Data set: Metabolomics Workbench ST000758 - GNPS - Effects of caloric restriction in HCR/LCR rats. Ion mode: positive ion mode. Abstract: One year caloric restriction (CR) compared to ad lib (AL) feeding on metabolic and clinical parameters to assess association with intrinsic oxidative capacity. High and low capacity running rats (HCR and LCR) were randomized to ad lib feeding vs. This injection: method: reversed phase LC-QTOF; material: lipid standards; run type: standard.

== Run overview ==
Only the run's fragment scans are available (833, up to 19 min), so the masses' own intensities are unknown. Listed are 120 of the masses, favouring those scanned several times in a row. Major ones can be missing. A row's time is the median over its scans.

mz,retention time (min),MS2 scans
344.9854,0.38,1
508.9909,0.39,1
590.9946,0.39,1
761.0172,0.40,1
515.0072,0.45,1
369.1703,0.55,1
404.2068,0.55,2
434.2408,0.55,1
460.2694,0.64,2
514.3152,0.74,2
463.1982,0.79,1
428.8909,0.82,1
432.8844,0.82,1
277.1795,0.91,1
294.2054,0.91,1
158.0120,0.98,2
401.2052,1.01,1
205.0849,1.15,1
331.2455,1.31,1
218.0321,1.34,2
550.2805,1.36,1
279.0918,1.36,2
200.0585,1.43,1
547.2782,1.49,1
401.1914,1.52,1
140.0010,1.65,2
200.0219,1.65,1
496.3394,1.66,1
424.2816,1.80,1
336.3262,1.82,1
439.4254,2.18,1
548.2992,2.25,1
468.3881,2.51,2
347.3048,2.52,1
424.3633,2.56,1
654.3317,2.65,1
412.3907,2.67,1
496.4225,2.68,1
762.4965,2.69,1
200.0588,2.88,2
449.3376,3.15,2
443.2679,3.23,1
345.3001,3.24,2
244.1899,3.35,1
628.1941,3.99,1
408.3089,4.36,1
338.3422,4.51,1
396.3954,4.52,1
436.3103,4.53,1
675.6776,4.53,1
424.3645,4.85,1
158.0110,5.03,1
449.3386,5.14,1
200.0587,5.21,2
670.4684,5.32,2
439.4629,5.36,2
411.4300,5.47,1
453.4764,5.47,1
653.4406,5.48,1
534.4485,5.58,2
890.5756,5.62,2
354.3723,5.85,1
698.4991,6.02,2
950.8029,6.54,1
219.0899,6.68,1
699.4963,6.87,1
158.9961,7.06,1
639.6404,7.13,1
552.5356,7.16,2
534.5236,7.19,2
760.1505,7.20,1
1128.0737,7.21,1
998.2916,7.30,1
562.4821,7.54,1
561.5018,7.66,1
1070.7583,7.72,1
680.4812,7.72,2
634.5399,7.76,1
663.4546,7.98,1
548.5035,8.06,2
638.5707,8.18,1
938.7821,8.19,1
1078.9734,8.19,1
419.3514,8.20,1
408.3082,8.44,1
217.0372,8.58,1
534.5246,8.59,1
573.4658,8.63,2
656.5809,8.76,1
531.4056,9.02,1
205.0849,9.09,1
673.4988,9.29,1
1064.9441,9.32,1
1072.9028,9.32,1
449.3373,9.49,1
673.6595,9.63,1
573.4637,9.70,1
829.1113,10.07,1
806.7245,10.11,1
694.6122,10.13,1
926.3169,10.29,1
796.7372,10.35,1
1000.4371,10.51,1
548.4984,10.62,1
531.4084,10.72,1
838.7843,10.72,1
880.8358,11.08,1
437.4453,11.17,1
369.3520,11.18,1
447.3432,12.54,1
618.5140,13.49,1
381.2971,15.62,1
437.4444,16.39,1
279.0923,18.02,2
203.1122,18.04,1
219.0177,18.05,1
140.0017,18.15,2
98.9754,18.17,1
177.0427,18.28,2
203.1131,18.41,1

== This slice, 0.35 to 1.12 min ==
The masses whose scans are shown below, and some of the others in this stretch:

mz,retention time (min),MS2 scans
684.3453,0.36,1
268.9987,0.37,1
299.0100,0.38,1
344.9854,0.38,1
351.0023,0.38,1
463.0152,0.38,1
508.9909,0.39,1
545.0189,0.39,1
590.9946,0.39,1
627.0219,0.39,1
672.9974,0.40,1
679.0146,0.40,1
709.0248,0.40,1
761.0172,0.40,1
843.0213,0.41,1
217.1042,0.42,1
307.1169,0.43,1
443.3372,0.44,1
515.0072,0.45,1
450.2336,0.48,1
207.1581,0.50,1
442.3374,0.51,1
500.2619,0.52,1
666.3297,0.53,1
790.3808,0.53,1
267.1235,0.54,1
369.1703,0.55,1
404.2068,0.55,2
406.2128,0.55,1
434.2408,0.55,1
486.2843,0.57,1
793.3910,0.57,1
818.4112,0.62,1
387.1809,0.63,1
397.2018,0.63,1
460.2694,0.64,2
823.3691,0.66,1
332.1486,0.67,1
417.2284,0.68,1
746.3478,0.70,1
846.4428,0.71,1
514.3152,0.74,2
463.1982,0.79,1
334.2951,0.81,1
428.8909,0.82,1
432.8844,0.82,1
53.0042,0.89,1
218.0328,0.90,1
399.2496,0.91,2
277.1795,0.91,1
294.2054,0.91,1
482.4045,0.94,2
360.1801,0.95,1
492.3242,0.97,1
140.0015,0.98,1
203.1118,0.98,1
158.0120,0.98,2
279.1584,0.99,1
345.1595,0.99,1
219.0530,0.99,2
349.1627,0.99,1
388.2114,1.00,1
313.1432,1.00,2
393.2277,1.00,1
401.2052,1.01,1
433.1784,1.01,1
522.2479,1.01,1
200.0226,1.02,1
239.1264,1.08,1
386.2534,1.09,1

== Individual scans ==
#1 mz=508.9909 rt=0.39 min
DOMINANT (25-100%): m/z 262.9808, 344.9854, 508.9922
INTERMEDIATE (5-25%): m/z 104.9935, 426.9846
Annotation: Likely inorganic or metal-containing ion. Confidence 0.80.

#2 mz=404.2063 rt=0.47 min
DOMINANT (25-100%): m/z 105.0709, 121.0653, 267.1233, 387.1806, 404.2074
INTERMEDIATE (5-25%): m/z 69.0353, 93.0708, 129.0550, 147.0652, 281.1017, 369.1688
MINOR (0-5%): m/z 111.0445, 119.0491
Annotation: Ion C22H30NO6+, likely [M+NH4]+ of C22H26O6; structure open. Confidence 0.99.
Ranked candidates for C22H26O6 [M+NH4]+:
Cc1ccc(C2OC3COC(c4ccc(C)cc4)OC3C(C(O)CO)O2)cc1: 47%
Cc1cccc(C2OC3COC(c4cccc(C)c4)OC3C(C(O)CO)O2)c1: 6%
Cc1ccccc1C1OC2COC(c3ccccc3C)OC2C(C(O)CO)O1: 5%
Cc1ccc(C2OCC(C3OC(c4ccc(C)cc4)OC3C(O)CO)O2)cc1: 4%
not listed: 38%
Peak assignments:
404.2074: precursor
387.1806: C22H27O6+
369.1688: C22H25O5+
281.1017: C14H17O6+
267.1233: C14H19O5+
147.0652: C6H11O4+
129.0550: C6H9O3+
121.0653: C8H9O+
111.0445: C6H7O2+
93.0708: C7H9+

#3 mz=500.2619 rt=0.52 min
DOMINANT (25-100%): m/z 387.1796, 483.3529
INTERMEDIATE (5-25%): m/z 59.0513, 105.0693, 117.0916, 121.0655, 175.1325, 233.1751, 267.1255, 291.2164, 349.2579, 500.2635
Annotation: Small ions: 121.0655 C8H9O+, 117.0916 C6H13O2+, 105.0693 C8H9+.

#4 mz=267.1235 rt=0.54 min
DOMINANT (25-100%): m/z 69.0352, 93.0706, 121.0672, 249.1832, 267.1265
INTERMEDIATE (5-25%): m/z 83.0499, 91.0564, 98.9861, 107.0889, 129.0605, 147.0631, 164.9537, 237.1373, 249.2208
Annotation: Small ions: 93.0706 C7H9+, 83.0499 C5H7O+.

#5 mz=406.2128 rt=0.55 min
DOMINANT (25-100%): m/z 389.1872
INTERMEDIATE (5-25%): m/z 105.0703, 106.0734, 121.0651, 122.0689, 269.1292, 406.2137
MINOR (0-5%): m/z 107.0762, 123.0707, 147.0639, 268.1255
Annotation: The ion is best explained as C24H28N3O3+.
Peak assignments:
406.2137: precursor
389.1872: C24H25N2O3+
269.1292: C16H17N2O2+
121.0651: C8H9O+
105.0703: C8H9+

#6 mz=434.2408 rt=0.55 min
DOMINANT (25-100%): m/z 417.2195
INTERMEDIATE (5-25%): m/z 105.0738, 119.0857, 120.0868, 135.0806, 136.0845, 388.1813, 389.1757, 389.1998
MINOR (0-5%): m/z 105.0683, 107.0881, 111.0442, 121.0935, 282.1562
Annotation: Small ions: 135.0806 C9H11O+, 119.0857 C9H11+.

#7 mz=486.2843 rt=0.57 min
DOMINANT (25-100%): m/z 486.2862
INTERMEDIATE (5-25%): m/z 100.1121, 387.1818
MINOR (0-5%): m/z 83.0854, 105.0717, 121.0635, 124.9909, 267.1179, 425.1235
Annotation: Small ions: 100.1121 C6H14N+, 83.0854 C6H11+.

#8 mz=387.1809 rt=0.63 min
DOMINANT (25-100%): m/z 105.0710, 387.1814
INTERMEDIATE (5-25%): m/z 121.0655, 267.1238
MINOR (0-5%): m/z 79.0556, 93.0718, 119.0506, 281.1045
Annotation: Appears at about the same time as scan 2, and the two masses fit one molecule, C22H26O6, as [M+NH4]+ there and [M+H]+ here. The ion is then C22H27O6+.

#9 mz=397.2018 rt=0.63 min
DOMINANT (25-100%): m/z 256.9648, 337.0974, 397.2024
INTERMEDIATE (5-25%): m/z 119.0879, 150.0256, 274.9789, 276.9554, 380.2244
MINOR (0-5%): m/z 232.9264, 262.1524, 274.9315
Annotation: The ion is C24H29O5+. This scan alone may not settle the call.

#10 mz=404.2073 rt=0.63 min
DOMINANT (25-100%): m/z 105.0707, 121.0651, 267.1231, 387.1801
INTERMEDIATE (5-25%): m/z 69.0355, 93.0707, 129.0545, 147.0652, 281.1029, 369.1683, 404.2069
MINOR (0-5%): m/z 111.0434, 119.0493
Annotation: Ion C22H30NO6+, likely [M+NH4]+ of C22H26O6; structure open. Confidence 0.99.
Ranked candidates for C22H26O6 [M+NH4]+:
Cc1ccc(C2OC3COC(c4ccc(C)cc4)OC3C(C(O)CO)O2)cc1: 47%
Cc1cccc(C2OC3COC(c4cccc(C)c4)OC3C(C(O)CO)O2)c1: 6%
Cc1ccccc1C1OC2COC(c3ccccc3C)OC2C(C(O)CO)O1: 5%
Cc1ccc(C2OCC(C3OC(c4ccc(C)cc4)OC3C(O)CO)O2)cc1: 4%
not listed: 38%
Peak assignments:
404.2069: precursor
387.1801: C22H27O6+
369.1683: C22H25O5+
281.1029: C14H17O6+
267.1231: C14H19O5+
147.0652: C6H11O4+
129.0545: C6H9O3+
121.0651: C8H9O+
105.0707: C8H9+
93.0707: C7H9+

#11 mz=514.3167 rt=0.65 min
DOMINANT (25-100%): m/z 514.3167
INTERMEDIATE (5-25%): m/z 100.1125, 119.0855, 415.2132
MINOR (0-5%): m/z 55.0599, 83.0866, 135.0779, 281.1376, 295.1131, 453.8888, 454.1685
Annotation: Candidate ion formulas, none certain: C30H44NO6+, score 0.72. If C30H44NO6+: assigned ions: 415.2132 C24H31O6+, 281.1376 C15H21O5+, 119.0855 C9H11+, 100.1125 C6H14N+.

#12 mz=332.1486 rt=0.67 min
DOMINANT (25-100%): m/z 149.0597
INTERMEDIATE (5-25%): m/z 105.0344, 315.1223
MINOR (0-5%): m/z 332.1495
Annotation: Likely Diethylene glycol dibenzoate, O=C(OCCOCCOC(=O)c1ccccc1)c1ccccc1 (C18H18O5, [M+NH4]+). Confidence 0.87.
Ranked candidates for C18H18O5 [M+NH4]+:
Diethylene glycol dibenzoate, O=C(OCCOCCOC(=O)c1ccccc1)c1ccccc1: 87%
not listed: 13%
Peak assignments:
332.1495: precursor
315.1223: C18H19O5+
149.0597: C9H9O2+ (*CCOC(=O)c1ccccc1)
105.0344: C7H5O+ benzoyl

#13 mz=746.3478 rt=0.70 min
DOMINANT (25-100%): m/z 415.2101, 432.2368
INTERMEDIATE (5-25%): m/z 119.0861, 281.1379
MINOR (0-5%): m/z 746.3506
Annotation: Small ions: 119.0861 C9H11+. Candidate ion formulas, none certain: C49H48NO6+, score 0.10.

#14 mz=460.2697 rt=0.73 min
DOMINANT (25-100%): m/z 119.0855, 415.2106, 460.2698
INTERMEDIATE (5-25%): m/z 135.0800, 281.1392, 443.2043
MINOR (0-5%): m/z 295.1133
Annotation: Best ion formula, uncertain: C26H38NO6+. Confidence 0.59.
Peak assignments:
460.2698: precursor
415.2106: C24H31O6+
281.1392: C15H21O5+
135.0800: C9H11O+
119.0855: C9H11+

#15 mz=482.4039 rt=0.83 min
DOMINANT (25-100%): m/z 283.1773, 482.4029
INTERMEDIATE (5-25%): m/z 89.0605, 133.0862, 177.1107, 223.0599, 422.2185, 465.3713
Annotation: Small ions: 133.0862 C6H13O3+, 89.0605 C4H9O2+.

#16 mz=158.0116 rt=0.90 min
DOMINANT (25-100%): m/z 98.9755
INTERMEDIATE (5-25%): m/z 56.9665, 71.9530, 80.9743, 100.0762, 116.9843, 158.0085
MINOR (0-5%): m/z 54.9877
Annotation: Likely inorganic or metal-containing ion. Confidence 0.80.

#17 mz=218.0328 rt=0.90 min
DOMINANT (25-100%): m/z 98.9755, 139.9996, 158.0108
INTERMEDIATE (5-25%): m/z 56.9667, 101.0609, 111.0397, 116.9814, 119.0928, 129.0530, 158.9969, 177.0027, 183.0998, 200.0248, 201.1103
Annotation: Reads as calcium adduct ion (CaC6H12NO5+). Confidence 0.62.

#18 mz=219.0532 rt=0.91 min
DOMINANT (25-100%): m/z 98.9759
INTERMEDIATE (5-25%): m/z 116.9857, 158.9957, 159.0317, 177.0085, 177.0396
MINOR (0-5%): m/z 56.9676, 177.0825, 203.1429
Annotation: Likely metal adduct ion. Confidence 0.60.

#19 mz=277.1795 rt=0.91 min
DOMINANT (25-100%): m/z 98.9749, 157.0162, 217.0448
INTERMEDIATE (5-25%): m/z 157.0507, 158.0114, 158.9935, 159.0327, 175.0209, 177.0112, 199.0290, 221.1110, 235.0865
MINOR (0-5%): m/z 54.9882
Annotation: Reads as calcium adduct ion (CaC11H29N2O3+). Confidence 0.70.

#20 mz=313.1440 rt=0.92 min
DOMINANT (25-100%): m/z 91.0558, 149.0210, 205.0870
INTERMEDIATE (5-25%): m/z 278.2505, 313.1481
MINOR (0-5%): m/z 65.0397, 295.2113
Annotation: The ion is C19H21O4+. This scan alone may not settle the call. Much of the strong signal is not assigned to this ion.

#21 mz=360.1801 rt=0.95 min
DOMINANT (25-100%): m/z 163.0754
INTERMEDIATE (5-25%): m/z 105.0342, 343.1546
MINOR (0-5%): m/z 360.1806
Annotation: Tentatively Di(propylene glycol) dibenzoate, CC(COCC(C)OC(=O)c1ccccc1)OC(=O)c1ccccc1 or a related isomer (C20H22O5, [M+NH4]+). Confidence 0.58.
Ranked candidates for C20H22O5 [M+NH4]+:
Di(propylene glycol) dibenzoate, CC(COCC(C)OC(=O)c1ccccc1)OC(=O)c1ccccc1: 40%
3-(3-benzoyloxypropoxy)propyl benzoate, O=C(OCCCOCCCOC(=O)c1ccccc1)c1ccccc1: 8%
2-(2-benzoyloxypropoxy)propyl benzoate, CC(COC(=O)c1ccccc1)OCC(C)OC(=O)c1ccccc1: 4%
2-(1-benzoyloxypropan-2-yloxy)propyl benzoate, CC(COC(=O)c1ccccc1)OC(C)COC(=O)c1ccccc1: 3%
not listed: 45%
Peak assignments:
360.1806: precursor
343.1546: C20H23O5+
163.0754: C10H11O2+
105.0342: C7H5O+

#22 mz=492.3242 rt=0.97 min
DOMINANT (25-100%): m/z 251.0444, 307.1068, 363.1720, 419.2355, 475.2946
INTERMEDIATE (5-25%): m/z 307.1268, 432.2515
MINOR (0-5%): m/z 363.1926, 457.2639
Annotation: Best ion formula, uncertain: C28H47NO4P+. This spectrum alone may not be enough to confirm it. Confidence 0.54.
Ranked candidates for C28H43O4P [M+NH4]+:
bis(2,4-ditert-butylphenyl) hydrogen phosphate, CC(C)(C)c1ccc(OP(=O)(O)Oc2ccc(C(C)(C)C)cc2C(C)(C)C)c(C(C)(C)C)c1: 15%
bis(2,6-ditert-butylphenyl) hydrogen phosphate, CC(C)(C)c1cccc(C(C)(C)C)c1OP(=O)(O)Oc1c(C(C)(C)C)cccc1C(C)(C)C: 4%
not listed: 81%
Peak assignments:
475.2946: C28H44O4P+
419.2355: C24H36O4P+
363.1720: C20H28O4P+

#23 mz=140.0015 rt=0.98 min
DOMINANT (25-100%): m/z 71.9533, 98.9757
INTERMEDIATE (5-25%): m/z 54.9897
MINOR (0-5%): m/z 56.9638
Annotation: Likely inorganic or metal-containing ion. Confidence 0.80.

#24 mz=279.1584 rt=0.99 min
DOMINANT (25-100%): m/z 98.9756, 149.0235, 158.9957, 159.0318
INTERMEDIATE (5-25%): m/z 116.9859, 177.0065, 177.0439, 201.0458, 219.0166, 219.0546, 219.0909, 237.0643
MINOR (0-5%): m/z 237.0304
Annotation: Reads as calcium adduct ion (CaC10H27N2O4+). Confidence 0.73.

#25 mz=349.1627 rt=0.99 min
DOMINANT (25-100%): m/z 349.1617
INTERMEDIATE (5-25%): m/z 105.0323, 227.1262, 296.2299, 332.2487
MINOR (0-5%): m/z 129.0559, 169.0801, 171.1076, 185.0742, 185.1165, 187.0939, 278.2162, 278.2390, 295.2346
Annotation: Best ion formula, uncertain: C17H26NaO6+.

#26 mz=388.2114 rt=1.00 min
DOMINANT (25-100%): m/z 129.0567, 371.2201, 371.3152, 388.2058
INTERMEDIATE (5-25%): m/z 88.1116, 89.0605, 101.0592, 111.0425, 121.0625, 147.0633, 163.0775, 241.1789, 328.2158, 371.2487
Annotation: Small ions: 89.0605 C4H9O2+, 88.1116 C5H14N+. Possible markers: 89.0605 (polyethylene glycol unit).

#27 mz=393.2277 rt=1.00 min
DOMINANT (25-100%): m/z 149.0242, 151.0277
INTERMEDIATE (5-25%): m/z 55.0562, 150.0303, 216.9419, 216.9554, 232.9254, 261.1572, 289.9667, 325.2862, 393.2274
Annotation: Ion C22H33O6+, likely [M+H]+ of C22H32O6; structure open. This scan alone may not settle the call. Confidence 0.77.
Peak assignments:
393.2274: precursor
149.0242: C8H5O3+

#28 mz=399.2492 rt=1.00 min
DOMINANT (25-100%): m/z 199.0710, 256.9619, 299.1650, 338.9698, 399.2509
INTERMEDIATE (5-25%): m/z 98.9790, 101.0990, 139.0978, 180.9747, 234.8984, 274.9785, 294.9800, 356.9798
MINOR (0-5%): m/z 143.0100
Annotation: Best ion formula, uncertain: C18H40O7P+. This scan alone may not settle the call.

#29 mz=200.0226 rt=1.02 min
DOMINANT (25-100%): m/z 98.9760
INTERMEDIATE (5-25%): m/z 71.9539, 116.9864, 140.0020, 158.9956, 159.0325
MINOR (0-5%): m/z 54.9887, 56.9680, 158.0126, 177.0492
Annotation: Reads as calcium adduct ion (CaC6H10NO4+). Confidence 0.80.

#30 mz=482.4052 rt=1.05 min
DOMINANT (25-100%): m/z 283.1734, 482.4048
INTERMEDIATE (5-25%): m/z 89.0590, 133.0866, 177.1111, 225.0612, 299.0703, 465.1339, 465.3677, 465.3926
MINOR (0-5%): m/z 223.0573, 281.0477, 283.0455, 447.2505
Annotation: The ion is C25H56NO7+. This scan alone may not settle the call.

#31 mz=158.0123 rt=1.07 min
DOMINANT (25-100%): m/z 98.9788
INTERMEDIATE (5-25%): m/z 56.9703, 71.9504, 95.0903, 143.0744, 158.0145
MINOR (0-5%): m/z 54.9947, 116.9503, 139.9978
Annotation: Likely inorganic or metal-containing ion. Confidence 0.80.

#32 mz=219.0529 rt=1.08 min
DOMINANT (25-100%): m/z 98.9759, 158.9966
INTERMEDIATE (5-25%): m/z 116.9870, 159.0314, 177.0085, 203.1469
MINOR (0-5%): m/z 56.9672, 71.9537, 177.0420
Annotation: Likely metal adduct ion. Confidence 0.60.

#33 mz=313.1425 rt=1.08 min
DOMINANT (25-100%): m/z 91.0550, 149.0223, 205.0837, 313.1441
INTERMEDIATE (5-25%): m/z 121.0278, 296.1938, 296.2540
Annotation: Likely Benzyl butyl phthalate, CCCCOC(=O)c1ccccc1C(=O)OCc1ccccc1 or a close isomer (C19H20O4, [M+H]+). Confidence 0.77. Likely class: Benzene and substituted derivatives. This scan alone may not settle the call.
Peak assignments:
313.1441: precursor
149.0223: C8H5O3+
121.0278: C7H5O2+
91.0550: C7H7+

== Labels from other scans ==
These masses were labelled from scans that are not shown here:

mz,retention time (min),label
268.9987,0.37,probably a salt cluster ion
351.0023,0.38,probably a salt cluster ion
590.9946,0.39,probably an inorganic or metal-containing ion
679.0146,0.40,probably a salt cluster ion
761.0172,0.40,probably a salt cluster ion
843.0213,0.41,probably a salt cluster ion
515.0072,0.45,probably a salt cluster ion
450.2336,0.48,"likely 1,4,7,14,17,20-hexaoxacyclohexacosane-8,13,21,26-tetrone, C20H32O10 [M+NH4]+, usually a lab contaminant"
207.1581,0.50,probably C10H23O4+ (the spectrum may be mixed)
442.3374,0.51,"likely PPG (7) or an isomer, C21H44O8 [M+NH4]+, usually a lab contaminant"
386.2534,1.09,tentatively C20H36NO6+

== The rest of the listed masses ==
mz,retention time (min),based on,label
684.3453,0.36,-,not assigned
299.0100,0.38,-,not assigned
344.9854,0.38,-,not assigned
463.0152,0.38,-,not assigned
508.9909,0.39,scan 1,probably an inorganic or metal-containing ion
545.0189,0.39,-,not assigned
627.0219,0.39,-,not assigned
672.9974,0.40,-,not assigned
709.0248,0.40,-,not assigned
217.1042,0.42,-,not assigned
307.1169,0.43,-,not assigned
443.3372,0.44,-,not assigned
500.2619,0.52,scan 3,not assigned
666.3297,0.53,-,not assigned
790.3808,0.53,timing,probably [2M+NH4]+ of the molecule that gives 404.2068 (C22H26O6)
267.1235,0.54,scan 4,not assigned
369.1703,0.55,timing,probably [M+H-H2O]+ of the molecule that gives 404.2068 (C22H26O6)
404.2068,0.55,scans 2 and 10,probably C22H26O6 [M+NH4]+
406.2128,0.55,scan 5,C24H28N3O3+
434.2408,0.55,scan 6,not assigned
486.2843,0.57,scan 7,not assigned
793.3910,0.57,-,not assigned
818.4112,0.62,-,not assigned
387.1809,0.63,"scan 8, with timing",probably [M+H]+ of the molecule that gives 404.2068 (C22H26O6)
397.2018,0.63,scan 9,probably C24H29O5+
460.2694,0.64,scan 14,tentatively C26H38NO6+
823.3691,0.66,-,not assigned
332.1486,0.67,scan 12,"likely Diethylene glycol dibenzoate, C18H18O5 [M+NH4]+, usually a lab contaminant"
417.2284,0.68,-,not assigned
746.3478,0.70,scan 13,not assigned
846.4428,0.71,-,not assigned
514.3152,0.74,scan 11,not assigned
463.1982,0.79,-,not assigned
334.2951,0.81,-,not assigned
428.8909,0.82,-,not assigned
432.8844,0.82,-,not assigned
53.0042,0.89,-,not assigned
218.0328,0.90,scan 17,probably a calcium adduct ion
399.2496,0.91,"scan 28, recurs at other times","tentatively C18H40O7P+ (perhaps background, or a peak's tail)"
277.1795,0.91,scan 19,probably a calcium adduct ion
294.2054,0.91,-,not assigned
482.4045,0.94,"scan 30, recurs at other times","probably C25H56NO7+ (perhaps background, or a peak's tail)"
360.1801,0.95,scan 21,"tentatively Di(propylene glycol) dibenzoate or an isomer, C20H22O5 [M+NH4]+, usually a lab contaminant"
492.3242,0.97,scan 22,tentatively C28H47NO4P+
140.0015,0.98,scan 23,probably an inorganic or metal-containing ion
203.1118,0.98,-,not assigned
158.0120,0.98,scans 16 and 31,probably an inorganic or metal-containing ion
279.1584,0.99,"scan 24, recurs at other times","probably a calcium adduct ion (perhaps background, or a peak's tail)"
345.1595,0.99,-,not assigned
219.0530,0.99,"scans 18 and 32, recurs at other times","probably a metal adduct ion (perhaps background, or a peak's tail)"
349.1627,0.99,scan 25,tentatively C17H26NaO6+
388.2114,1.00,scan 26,not assigned
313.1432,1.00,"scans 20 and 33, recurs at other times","likely Benzyl butyl phthalate or an isomer, C19H20O4 [M+H]+, usually a lab contaminant (perhaps background, or a peak's tail)"
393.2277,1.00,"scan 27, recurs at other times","probably C22H32O6 [M+H]+ (perhaps background, or a peak's tail)"
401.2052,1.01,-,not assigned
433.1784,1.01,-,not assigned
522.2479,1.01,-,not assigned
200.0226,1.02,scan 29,probably a calcium adduct ion
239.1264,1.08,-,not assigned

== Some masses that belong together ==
- At 0.55 min, 4 masses probably come from one molecule, C22H26O6: 404.2068 [M+NH4]+, 387.1809 [M+H]+, 369.1703 [M+H-H2O]+ and 790.3808 [2M+NH4]+.